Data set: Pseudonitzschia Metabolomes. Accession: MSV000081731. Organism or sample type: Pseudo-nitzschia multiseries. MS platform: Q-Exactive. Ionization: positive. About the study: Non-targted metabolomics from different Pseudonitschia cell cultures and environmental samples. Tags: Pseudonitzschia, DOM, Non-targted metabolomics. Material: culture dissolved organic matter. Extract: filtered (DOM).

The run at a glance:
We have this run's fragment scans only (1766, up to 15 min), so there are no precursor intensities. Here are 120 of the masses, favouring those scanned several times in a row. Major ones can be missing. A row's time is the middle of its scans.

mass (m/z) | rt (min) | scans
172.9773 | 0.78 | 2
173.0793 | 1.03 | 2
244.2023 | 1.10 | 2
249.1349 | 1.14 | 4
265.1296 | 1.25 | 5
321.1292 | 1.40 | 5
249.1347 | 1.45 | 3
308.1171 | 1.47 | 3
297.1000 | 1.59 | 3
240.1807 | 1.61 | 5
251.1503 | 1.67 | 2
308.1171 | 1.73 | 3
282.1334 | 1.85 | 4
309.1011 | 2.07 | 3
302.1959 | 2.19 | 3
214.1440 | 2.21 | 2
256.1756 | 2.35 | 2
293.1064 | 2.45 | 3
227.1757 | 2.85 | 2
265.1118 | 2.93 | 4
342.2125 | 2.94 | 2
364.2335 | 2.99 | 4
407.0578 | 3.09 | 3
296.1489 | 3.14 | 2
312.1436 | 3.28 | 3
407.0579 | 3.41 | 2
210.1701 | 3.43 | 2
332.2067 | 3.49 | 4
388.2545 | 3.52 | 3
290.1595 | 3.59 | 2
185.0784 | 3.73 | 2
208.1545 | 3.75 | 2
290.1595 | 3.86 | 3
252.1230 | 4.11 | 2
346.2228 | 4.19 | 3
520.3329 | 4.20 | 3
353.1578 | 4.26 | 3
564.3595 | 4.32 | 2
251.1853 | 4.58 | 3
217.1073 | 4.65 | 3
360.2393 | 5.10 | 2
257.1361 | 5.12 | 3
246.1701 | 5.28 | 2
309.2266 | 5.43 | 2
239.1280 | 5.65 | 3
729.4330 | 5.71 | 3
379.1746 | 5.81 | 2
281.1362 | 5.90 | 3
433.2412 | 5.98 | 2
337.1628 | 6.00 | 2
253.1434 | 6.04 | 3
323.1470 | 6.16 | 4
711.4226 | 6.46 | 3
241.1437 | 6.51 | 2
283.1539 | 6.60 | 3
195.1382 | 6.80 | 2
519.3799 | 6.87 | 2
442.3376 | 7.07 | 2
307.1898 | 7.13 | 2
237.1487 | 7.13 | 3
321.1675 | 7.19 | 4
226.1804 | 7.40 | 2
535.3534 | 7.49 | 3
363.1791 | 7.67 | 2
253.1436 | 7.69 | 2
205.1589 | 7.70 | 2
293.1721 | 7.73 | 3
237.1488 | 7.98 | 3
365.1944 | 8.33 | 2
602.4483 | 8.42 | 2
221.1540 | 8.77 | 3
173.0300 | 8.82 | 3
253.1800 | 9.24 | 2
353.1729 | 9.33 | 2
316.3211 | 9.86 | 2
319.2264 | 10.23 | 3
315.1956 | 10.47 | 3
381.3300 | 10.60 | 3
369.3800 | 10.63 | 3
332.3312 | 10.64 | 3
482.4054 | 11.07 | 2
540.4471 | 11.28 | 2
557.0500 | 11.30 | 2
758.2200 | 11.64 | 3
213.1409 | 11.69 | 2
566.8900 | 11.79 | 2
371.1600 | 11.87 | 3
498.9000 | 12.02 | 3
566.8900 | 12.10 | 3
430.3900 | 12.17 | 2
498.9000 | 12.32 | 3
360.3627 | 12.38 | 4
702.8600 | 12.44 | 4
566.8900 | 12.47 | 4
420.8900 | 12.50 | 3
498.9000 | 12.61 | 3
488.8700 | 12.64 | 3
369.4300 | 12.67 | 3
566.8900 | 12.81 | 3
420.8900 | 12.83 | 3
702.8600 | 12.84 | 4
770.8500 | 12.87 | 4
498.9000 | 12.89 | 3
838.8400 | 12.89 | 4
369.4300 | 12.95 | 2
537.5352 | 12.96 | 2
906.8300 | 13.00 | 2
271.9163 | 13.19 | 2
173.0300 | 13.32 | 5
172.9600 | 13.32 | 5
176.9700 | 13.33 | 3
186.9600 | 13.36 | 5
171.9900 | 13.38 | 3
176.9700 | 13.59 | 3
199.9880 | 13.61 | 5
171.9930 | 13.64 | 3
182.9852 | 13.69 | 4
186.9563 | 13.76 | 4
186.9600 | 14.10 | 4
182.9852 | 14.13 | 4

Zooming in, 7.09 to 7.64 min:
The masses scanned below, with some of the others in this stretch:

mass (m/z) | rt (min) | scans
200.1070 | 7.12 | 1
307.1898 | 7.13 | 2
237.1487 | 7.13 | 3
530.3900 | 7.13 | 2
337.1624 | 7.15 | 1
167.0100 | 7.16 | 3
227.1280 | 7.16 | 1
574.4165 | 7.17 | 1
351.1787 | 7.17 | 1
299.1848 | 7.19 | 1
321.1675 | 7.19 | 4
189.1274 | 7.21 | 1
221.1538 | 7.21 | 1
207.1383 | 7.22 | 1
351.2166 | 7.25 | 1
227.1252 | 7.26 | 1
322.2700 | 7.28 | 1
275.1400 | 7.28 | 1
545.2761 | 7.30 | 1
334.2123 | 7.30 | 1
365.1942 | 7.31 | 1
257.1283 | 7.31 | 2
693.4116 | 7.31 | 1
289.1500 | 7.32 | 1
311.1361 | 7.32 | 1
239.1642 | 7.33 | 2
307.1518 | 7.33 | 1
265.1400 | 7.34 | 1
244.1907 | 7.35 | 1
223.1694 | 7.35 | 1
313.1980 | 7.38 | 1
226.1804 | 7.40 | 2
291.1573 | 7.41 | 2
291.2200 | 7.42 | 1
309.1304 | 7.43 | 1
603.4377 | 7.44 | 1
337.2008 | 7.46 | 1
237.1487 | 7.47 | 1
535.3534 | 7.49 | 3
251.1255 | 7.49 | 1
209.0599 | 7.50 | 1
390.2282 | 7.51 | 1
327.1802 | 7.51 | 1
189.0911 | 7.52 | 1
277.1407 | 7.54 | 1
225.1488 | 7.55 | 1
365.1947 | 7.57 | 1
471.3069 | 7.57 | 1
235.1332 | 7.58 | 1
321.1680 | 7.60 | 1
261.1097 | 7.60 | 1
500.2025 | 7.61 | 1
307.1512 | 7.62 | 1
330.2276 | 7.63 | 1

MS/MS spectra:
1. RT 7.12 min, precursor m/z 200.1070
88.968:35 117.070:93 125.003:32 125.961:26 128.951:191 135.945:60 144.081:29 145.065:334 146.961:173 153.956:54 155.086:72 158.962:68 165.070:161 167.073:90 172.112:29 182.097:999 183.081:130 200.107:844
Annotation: Likely formula C13H13NO ([M+H]+, ion C13H14NO+).
Fragment ions:
- m/z 117.070 C9H9+ (loss of C4H5NO)
- m/z 145.065 C10H9O+ (loss of C3H5N)
- m/z 155.086 C12H11+ (loss of CH3NO)
- m/z 165.070 C13H9+ (loss of H2O + NH3)
- m/z 182.097 C13H12N+ (loss of H2O)
- m/z 183.081 C13H11O+ (loss of NH3)
- m/z 200.107 C13H14NO+ precursor
Chance of each structure for C13H13NO [M+H]+:
- 2-(1-oxo-3,4-dihydro-2H-naphthalen-2-yl)propanenitrile, CC(C#N)C1CCc2ccccc2C1=O: 0.34
- 3-(1-oxo-3,4-dihydro-2H-naphthalen-2-yl)propanenitrile, N#CCCC1CCc2ccccc2C1=O: 0.12
- N#CCC1CCCc2ccccc2C1=O: 0.05
- 3-(2-methyl-3-oxo-1H-inden-2-yl)propanenitrile, CC1(CCC#N)Cc2ccccc2C1=O: 0.05
- none of these: 0.44

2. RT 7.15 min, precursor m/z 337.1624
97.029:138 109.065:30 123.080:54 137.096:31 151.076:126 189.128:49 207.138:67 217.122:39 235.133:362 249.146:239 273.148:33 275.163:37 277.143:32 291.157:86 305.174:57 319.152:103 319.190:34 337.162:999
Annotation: Likely formula C16H26O6 ([M+Na]+, ion C16H26NaO6+).
Fragment ions:
- m/z 97.029 C5H5O2+
- m/z 109.065 C7H9O+
- m/z 123.080 C8H11O+
- m/z 137.096 C9H13O+
- m/z 151.076 C9H11O2+
- m/z 189.128 C13H17O+
- m/z 207.138 C13H19O2+
- m/z 217.122 C14H17O2+
- m/z 235.133 C14H19O3+
- m/z 249.146 C13H22NaO3+ (loss of C3H4O3)
- m/z 275.163 C15H24NaO3+ (loss of CH2O3)
- m/z 277.143 C16H21O4+
- m/z 291.157 C15H24NaO4+ (loss of CH2O2)
- m/z 319.152 C16H24NaO5+ (loss of H2O)
- m/z 337.162 C16H26NaO6+ precursor

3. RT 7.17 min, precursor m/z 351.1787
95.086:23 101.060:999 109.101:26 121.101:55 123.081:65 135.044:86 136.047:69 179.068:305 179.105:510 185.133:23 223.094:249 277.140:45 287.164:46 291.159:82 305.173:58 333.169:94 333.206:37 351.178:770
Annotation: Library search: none. Candidate ion formulas, none certain: C17H28NaO6+ 0.28. Low-mass fragments fit 123.081 C8H11O+, 121.101 C9H13+, 101.060 C5H9O2+.

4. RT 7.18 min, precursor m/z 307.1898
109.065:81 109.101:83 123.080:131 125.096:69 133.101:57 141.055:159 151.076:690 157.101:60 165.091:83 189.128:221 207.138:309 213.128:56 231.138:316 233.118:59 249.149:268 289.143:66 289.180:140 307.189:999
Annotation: Ion formula C18H27O4+; adduct and structure open.
Fragment ions:
- m/z 109.065 C7H9O+
- m/z 109.101 C8H13+
- m/z 123.080 C8H11O+
- m/z 125.096 C8H13O+
- m/z 133.101 C10H13+
- m/z 141.055 C7H9O3+
- m/z 151.076 C9H11O2+
- m/z 157.101 C12H13+
- m/z 165.091 C10H13O2+
- m/z 189.128 C13H17O+
- m/z 207.138 C13H19O2+
- m/z 213.128 C15H17O+
- m/z 231.138 C15H19O2+ (loss of C3H8O2)
- m/z 233.118 C14H17O3+ (loss of C4H10O)
- m/z 249.149 C15H21O3+ (loss of C3H6O)
- m/z 289.180 C18H25O3+ (loss of H2O)
- m/z 307.189 C18H27O4+ precursor

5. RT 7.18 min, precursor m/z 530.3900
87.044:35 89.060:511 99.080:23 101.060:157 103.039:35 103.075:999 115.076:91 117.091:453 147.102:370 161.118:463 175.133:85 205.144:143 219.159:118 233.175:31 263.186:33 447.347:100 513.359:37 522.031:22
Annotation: Likely formula C25H52O10 ([M+NH4]+, ion C25H56NO10+).
Fragment ions:
- m/z 89.060 C4H9O2+
- m/z 101.060 C5H9O2+
- m/z 103.075 C5H11O2+
- m/z 115.076 C6H11O2+
- m/z 117.091 C6H13O2+
- m/z 147.102 C7H15O3+
- m/z 161.118 C8H17O3+
- m/z 175.133 C9H19O3+
- m/z 205.144 C10H21O4+
- m/z 219.159 C11H23O4+
Chance of each structure for C25H52O10 [M+NH4]+:
- CC(CO)OCC(C)OCC(C)OCC(C)OCC(C)OCC(C)OCC(C)OCCOCCO (in silico): 0.13
- none of these: 0.87

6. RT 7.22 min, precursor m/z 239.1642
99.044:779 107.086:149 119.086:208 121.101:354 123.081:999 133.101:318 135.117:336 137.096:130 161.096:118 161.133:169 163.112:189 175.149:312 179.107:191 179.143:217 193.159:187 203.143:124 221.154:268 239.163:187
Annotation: Ion formula C14H23O3+; adduct and structure open.
Fragment ions:
- m/z 99.044 C5H7O2+
- m/z 107.086 C8H11+
- m/z 119.086 C9H11+
- m/z 121.101 C9H13+
- m/z 123.081 C8H11O+
- m/z 133.101 C10H13+
- m/z 135.117 C10H15+
- m/z 137.096 C9H13O+
- m/z 161.096 C11H13O+
- m/z 161.133 C12H17+ (loss of C2H6O3)
- m/z 163.112 C11H15O+ (loss of C3H8O2)
- m/z 175.149 C13H19+ (loss of CH2O2 + H2O)
- m/z 179.107 C11H15O2+ (loss of C3H8O)
- m/z 179.143 C12H19O+ (loss of C2H4O2)
- m/z 193.159 C13H21O+ (loss of CH2O2)
- m/z 203.143 C14H19O+ (loss of 2 H2O)
- m/z 221.154 C14H21O2+ (loss of H2O)
- m/z 239.163 C14H23O3+ precursor

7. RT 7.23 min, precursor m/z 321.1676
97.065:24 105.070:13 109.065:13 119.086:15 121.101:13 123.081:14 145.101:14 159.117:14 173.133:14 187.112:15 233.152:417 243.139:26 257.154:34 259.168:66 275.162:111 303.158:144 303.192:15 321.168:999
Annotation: Likely formula C16H26O5 ([M+Na]+, ion C16H26NaO5+).
Fragment ions:
- m/z 97.065 C6H9O+
- m/z 233.152 C13H22NaO2+ (loss of C3H4O3)
- m/z 243.139 C16H19O2+
- m/z 259.168 C15H24NaO2+ (loss of CH2O3)
- m/z 275.162 C15H24NaO3+ (loss of CH2O2)
- m/z 303.158 C16H24NaO4+ (loss of H2O)
- m/z 321.168 C16H26NaO5+ precursor
Chance of each structure for C16H26O5 [M+Na]+:
- CC1CCC2(C)C(C)C(O)OC3OC4(C)CCC1C32OO4: 0.13
- CC1CCC2C(C)C(O)OC3OC4(C)CCC1C32COO4: 0.07
- CC1CCC2C(C)C(O)OC3OC4(C)CCCC1C32OO4: 0.03
- none of these: 0.77

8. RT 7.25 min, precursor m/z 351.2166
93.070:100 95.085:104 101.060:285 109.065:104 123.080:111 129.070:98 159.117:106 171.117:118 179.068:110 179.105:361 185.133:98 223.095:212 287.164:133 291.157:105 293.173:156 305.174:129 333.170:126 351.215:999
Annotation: Best ion formula, uncertain: C20H31O5+. Another ion of the same compound would help confirm this.
Fragment ions:
- m/z 93.070 C7H9+
- m/z 95.085 C7H11+
- m/z 101.060 C5H9O2+
- m/z 109.065 C7H9O+
- m/z 123.080 C8H11O+
- m/z 129.070 C10H9+
- m/z 159.117 C12H15+
- m/z 171.117 C13H15+
- m/z 185.133 C14H17+
- m/z 287.164 C18H23O3+
- m/z 351.215 C20H31O5+ precursor

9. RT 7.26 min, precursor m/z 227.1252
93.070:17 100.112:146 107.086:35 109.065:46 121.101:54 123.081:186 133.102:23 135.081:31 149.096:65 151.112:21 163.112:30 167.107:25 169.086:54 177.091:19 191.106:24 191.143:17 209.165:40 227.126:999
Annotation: Best ion formula, uncertain: C10H20NaO4+.
Fragment ions:
- m/z 93.070 C7H9+
- m/z 107.086 C8H11+
- m/z 109.065 C7H9O+
- m/z 121.101 C9H13+
- m/z 123.081 C8H11O+
- m/z 133.102 C10H13+
- m/z 135.081 C9H11O+
- m/z 149.096 C10H13O+
- m/z 151.112 C10H15O+
- m/z 167.107 C10H15O2+
- m/z 227.126 C10H20NaO4+ precursor

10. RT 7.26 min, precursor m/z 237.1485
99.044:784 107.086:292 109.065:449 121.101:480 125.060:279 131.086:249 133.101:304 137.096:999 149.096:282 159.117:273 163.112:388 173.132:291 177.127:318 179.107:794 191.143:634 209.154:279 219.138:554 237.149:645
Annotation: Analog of Eremofortin B (CC(C)=C1CC2(C)C(=CC1=O)C1OC1C(O)C2C); mass difference -12.0000, -C. So [M+H]+ of C14H20O3. The link is tentative.
Fragment ions:
- m/z 107.086 C8H11+
- m/z 109.065 C7H9O+
- m/z 121.101 C9H13+
- m/z 125.060 C7H9O2+
- m/z 131.086 C10H11+
- m/z 133.101 C10H13+
- m/z 137.096 C9H13O+
- m/z 149.096 C10H13O+ (loss of C4H8O2)
- m/z 159.117 C12H15+ (loss of C2H6O3)
- m/z 163.112 C11H15O+ (loss of C3H6O2)
- m/z 173.132 C13H17+ (loss of CH2O2 + H2O)
- m/z 177.127 C12H17O+ (loss of C2H4O2)
- m/z 179.107 C11H15O2+ (loss of C3H6O)
- m/z 191.143 C13H19O+ (loss of CH2O2)
- m/z 209.154 C13H21O2+ (loss of CO)
- m/z 219.138 C14H19O2+ (loss of H2O)
- m/z 237.149 C14H21O3+ precursor

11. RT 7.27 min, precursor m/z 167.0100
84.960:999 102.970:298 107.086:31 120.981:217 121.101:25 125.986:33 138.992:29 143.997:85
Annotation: Likely calcium adduct ion: CaC3H8N2O2Na+.

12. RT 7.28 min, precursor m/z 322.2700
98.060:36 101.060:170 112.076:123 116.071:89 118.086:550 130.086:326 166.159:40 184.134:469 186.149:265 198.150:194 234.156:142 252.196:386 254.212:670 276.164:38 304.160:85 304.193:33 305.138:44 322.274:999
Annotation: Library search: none. No confident formula. Low-mass fragments fit 130.086 C6H12NO2+, 118.086 C5H12NO2+, 116.071 C5H10NO2+, 112.076 C6H10NO+, 101.060 C5H9O2+, 98.060 C5H8NO+.

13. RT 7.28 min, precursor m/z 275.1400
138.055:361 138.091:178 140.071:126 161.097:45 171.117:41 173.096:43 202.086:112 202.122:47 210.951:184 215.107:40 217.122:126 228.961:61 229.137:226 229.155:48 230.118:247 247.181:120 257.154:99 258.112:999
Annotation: Likely formula C15H18N2O3 ([M+H]+, ion C15H19N2O3+).
Fragment ions:
- m/z 138.055 C7H8NO2+
- m/z 138.091 C8H12NO+
- m/z 140.071 C7H10NO2+
- m/z 161.097 C11H13O+
- m/z 171.117 C13H15+
- m/z 173.096 C12H13O+
- m/z 202.086 C12H12NO2+ (loss of C3H7NO)
- m/z 202.122 C13H16NO+ (loss of C2H3NO2)
- m/z 215.107 C14H15O2+ (loss of CH4N2O)
- m/z 217.122 C14H17O2+ (loss of CH2N2O)
- m/z 230.118 C14H16NO2+ (loss of CH3NO)
- m/z 258.112 C15H16NO3+ (loss of NH3)

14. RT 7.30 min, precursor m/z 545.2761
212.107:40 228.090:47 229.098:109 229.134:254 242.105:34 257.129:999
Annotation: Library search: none. Candidate ion formulas, none certain: C31H37N4O5+ 0.15.

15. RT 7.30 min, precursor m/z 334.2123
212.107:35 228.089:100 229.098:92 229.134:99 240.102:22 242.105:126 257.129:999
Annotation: Best ion formula, uncertain: C18H28N3O3+.
Fragment ions:
- m/z 229.134 C14H17N2O+
- m/z 257.129 C15H17N2O2+

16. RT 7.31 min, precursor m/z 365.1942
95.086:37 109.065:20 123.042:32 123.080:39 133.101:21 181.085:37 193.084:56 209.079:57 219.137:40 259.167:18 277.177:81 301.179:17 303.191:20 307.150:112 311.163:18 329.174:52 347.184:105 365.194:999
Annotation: Best ion formula, uncertain: C18H30NaO6+.
Fragment ions:
- m/z 95.086 C7H11+
- m/z 109.065 C7H9O+
- m/z 123.042 C5H8NaO2+
- m/z 123.080 C8H11O+
- m/z 133.101 C10H13+
- m/z 181.085 C10H13O3+
- m/z 193.084 C9H14NaO3+
- m/z 209.079 C9H14NaO4+
- m/z 219.137 C12H20NaO2+
- m/z 259.167 C15H24NaO2+
- m/z 277.177 C15H26NaO3+ (loss of C3H4O3)
- m/z 301.179 C17H26NaO3+ (loss of CH2O2 + H2O)
- m/z 347.184 C18H28NaO5+ (loss of H2O)
- m/z 365.194 C18H30NaO6+ precursor

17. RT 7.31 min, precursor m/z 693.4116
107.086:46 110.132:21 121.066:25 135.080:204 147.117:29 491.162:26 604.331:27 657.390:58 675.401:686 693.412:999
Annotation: Best ion formula, uncertain: C40H57N2O8+.
Fragment ions:
- m/z 107.086 C8H11+
- m/z 135.080 C9H11O+
- m/z 147.117 C11H15+
- m/z 657.390 C40H53N2O6+ (loss of 2 H2O)
- m/z 675.401 C40H55N2O7+ (loss of H2O)
- m/z 693.412 C40H57N2O8+ precursor
Chance of each structure:
- CNCCNCC1=CC2CC3(O)C4(CCCC15OC(=O)C=C5C24)CCC1C2(C=O)CCC(O)C4CC5C=CCC(C)C5CC(C(O)C13O)C42O as [M+H]+: 0.17
- COCCCOC1CCC2(C)C(C1)C(=O)C=C1C3(O)CCC4C(C)(O)C(O)C5OC6C(O)NC(CC6C5C)C(=O)N5CC5CC#CC12CCC43C as [M+H-H2O]+: 0.04
- none of these: 0.79

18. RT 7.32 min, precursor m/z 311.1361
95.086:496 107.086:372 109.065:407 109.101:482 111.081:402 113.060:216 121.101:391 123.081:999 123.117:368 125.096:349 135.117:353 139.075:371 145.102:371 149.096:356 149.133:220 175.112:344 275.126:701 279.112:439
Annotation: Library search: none. No confident formula. Low-mass fragments fit 149.133 C11H17+, 149.096 C10H13O+, 145.102 C11H13+, 135.117 C10H15+, 125.096 C8H13O+, 123.117 C9H15+, 123.081 C8H11O+, 121.101 C9H13+, 113.060 C6H9O2+, 111.081 C7H11O+, 109.101 C8H13+, 109.065 C7H9O+, 107.086 C8H11+, 95.086 C7H11+.

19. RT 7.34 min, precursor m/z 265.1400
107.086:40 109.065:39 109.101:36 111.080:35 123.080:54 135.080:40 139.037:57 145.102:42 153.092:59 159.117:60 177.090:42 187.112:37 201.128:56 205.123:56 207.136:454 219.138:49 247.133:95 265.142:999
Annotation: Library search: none. No confident formula. Low-mass fragments fit 153.092 C9H13O2+, 123.080 C8H11O+, 111.080 C7H11O+, 109.101 C8H13+, 109.065 C7H9O+, 107.086 C8H11+.

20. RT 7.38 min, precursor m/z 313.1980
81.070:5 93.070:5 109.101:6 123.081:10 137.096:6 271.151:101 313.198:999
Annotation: Best ion formula, uncertain: C15H30NaO5+. Another ion of the same compound would help confirm this.
Fragment ions:
- m/z 81.070 C6H9+
- m/z 93.070 C7H9+
- m/z 109.101 C8H13+
- m/z 123.081 C8H11O+
- m/z 137.096 C9H13O+
- m/z 271.151 C12H24NaO5+ (loss of C3H6)
- m/z 313.198 C15H30NaO5+ precursor

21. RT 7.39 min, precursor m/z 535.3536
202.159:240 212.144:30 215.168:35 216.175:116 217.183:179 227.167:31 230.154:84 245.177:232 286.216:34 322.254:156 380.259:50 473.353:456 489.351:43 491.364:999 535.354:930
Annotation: Best ion formula, uncertain: C33H47N2O4+.
Fragment ions:
- m/z 202.159 C14H20N+
- m/z 216.175 C15H22N+
- m/z 217.183 C15H23N+•
- m/z 230.154 C15H20NO+
- m/z 245.177 C16H23NO+•
- m/z 322.254 C23H32N+
- m/z 380.259 C25H34NO2+
- m/z 473.353 C32H45N2O+ (loss of CH2O3)
- m/z 491.364 C32H47N2O2+ (loss of CO2)
- m/z 535.354 C33H47N2O4+ precursor

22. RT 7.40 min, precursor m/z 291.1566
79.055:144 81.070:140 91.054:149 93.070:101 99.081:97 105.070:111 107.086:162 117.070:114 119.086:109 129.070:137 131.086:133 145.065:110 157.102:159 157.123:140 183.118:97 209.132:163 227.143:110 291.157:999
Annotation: Best ion formula, uncertain: C15H24NaO4+. A better scan would help confirm this.
Fragment ions:
- m/z 79.055 C6H7+
- m/z 81.070 C6H9+
- m/z 91.054 C7H7+
- m/z 93.070 C7H9+
- m/z 99.081 C6H11O+
- m/z 105.070 C8H9+
- m/z 107.086 C8H11+
- m/z 117.070 C9H9+
- m/z 119.086 C9H11+
- m/z 129.070 C10H9+
- m/z 131.086 C10H11+
- m/z 145.065 C10H9O+
- m/z 157.102 C12H13+
- m/z 157.123 C9H17O2+
- m/z 183.118 C14H15+
- m/z 291.157 C15H24NaO4+ precursor

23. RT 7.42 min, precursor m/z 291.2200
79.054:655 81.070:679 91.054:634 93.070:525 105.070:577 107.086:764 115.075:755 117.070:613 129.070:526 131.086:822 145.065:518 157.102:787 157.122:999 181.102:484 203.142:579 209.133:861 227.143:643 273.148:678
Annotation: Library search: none. No confident formula. Low-mass fragments fit 91.054 C7H7+, 81.070 C6H9+, 79.054 C6H7+. Possible markers: 91.054 (benzyl or tropylium).

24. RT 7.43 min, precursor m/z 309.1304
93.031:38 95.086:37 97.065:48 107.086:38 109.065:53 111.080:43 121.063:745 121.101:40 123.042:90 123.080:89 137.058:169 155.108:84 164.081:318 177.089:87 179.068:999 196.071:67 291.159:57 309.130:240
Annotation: Best ion formula, uncertain: C14H22NaO6+. The call may need more than this one scan.
Fragment ions:
- m/z 97.065 C6H9O+
- m/z 109.065 C7H9O+
- m/z 111.080 C7H11O+
- m/z 121.063 C6H10NaO+
- m/z 121.101 C9H13+
- m/z 123.042 C5H8NaO2+
- m/z 123.080 C8H11O+
- m/z 137.058 C6H10NaO2+
- m/z 155.108 C9H15O2+
- m/z 177.089 C9H14NaO2+
- m/z 179.068 C8H12NaO3+
- m/z 309.130 C14H22NaO6+ precursor

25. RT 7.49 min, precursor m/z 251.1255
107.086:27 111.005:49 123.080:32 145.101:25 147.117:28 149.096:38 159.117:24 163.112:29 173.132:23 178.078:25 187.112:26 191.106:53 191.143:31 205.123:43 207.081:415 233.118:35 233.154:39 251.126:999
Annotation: Best ion formula, uncertain: C12H20NaO4+. A better scan would help confirm this.

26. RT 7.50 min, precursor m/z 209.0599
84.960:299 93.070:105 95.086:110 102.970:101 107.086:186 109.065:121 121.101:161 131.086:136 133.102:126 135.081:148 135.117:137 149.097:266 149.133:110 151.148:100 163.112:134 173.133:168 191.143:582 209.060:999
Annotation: Best ion formula, uncertain: C14H9O2+. Much of the strong signal is not assigned to this ion.

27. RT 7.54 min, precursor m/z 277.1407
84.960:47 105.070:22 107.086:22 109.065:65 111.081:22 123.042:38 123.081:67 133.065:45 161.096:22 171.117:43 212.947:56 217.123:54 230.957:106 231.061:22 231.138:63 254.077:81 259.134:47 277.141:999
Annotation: Ion formula C14H22NaO4+; adduct and structure open. Another ion of the same compound would help confirm this.
Fragment ions:
- m/z 105.070 C8H9+
- m/z 107.086 C8H11+
- m/z 109.065 C7H9O+
- m/z 111.081 C7H11O+
- m/z 123.042 C5H8NaO2+
- m/z 123.081 C8H11O+
- m/z 133.065 C9H9O+
- m/z 161.096 C11H13O+
- m/z 171.117 C13H15+
- m/z 217.123 C14H17O2+
- m/z 277.141 C14H22NaO4+ precursor

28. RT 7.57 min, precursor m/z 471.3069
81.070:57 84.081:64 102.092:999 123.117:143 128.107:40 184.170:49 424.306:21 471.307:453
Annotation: Best ion formula, uncertain: C24H43N2O7+.
Fragment ions:
- m/z 81.070 C6H9+
- m/z 84.081 C5H10N+
- m/z 102.092 C5H12NO+
- m/z 123.117 C9H15+
- m/z 128.107 C7H14NO+
- m/z 184.170 C11H22NO+
- m/z 471.307 C24H43N2O7+ precursor

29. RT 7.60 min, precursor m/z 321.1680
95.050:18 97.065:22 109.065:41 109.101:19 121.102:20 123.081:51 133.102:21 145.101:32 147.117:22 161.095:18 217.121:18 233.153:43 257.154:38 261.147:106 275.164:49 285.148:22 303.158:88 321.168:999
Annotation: Best ion formula, uncertain: C16H26NaO5+.
Fragment ions:
- m/z 95.050 C6H7O+
- m/z 97.065 C6H9O+
- m/z 109.065 C7H9O+
- m/z 109.101 C8H13+
- m/z 121.102 C9H13+
- m/z 123.081 C8H11O+
- m/z 133.102 C10H13+
- m/z 145.101 C11H13+
- m/z 147.117 C11H15+
- m/z 161.095 C11H13O+
- m/z 217.121 C12H18NaO2+
- m/z 233.153 C15H21O2+
- m/z 261.147 C14H22NaO3+ (loss of C2H4O2)
- m/z 303.158 C16H24NaO4+ (loss of H2O)
- m/z 321.168 C16H26NaO5+ precursor
Chance of each structure for C16H26O5 [M+Na]+:
- Artemether, COC1OC2OC3(C)CCC4C(C)CCC(C1C)C24OO3: 0.13
- none of these: 0.87

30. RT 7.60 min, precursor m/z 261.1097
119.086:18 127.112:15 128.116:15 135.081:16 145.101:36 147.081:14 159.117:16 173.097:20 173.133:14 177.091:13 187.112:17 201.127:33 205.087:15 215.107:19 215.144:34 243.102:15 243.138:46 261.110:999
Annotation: Likely formula C13H18O4 ([M+Na]+, ion C13H18NaO4+).
Fragment ions:
- m/z 119.086 C9H11+
- m/z 127.112 C8H15O+
- m/z 135.081 C9H11O+
- m/z 145.101 C11H13+
- m/z 147.081 C10H11O+
- m/z 159.117 C12H15+
- m/z 173.097 C12H13O+
- m/z 177.091 C11H13O2+ (loss of C2H5NaO2)
- m/z 187.112 C13H15O+
- m/z 205.087 C12H13O3+
- m/z 261.110 C13H18NaO4+ precursor

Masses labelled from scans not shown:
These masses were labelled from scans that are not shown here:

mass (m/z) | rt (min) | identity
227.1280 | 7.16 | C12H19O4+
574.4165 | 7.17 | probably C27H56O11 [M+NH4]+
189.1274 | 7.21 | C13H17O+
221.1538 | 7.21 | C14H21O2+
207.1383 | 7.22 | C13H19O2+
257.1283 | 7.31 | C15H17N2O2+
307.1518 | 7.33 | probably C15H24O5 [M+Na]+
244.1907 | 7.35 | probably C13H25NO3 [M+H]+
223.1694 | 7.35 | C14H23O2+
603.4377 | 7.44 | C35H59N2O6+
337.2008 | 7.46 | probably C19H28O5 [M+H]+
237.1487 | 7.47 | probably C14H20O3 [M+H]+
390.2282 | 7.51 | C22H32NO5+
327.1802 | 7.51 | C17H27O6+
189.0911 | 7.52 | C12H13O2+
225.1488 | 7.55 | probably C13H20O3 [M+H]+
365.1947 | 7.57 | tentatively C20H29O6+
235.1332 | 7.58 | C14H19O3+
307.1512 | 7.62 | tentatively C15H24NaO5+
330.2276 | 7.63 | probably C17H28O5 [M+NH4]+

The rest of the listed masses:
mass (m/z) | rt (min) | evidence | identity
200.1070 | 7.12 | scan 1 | probably C13H13NO [M+H]+
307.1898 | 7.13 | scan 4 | C18H27O4+
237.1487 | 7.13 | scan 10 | probably C14H20O3 [M+H]+
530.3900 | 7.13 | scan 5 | probably C25H52O10 [M+NH4]+
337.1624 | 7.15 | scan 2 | probably C16H26O6 [M+Na]+
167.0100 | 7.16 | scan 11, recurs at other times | probably a calcium adduct ion (perhaps background, or a peak's tail)
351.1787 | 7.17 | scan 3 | no label
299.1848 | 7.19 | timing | probably [M+H]+ of the molecule that gives 321.1675 (C16H26O5)
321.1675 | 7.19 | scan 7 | probably C16H26O5 [M+Na]+
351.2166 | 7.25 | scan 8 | tentatively C20H31O5+
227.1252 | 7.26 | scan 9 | tentatively C10H20NaO4+
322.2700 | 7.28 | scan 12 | no label
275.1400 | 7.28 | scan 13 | probably C15H18N2O3 [M+H]+
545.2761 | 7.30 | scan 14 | no label
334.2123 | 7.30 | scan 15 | tentatively C18H28N3O3+
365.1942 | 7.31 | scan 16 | tentatively C18H30NaO6+
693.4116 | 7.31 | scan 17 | tentatively C40H57N2O8+
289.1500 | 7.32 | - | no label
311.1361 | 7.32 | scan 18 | no label
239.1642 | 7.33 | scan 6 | C14H23O3+
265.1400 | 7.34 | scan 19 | no label
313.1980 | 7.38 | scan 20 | tentatively C15H30NaO5+
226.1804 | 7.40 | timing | probably [M+H-H2O]+ of the molecule that gives 244.1907 (C13H25NO3)
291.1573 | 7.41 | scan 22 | tentatively C15H24NaO4+
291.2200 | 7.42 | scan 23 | no label
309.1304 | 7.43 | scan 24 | tentatively C14H22NaO6+
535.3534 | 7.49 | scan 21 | tentatively C33H47N2O4+
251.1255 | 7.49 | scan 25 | tentatively C12H20NaO4+
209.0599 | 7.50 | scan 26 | tentatively C14H9O2+ (the spectrum may be mixed)
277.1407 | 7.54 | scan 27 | probably C14H22NaO4+
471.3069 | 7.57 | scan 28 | tentatively C24H43N2O7+
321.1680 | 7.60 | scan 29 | tentatively C16H26NaO5+
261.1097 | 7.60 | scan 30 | probably C13H18O4 [M+Na]+
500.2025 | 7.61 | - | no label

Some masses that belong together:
- At 7.19 min, 2 masses probably come from one molecule, C16H26O5: 321.1675 [M+Na]+ and 299.1848 [M+H]+.
- At 7.35 min, 2 masses probably come from one molecule, C13H25NO3: 244.1907 [M+H]+ and 226.1804 [M+H-H2O]+.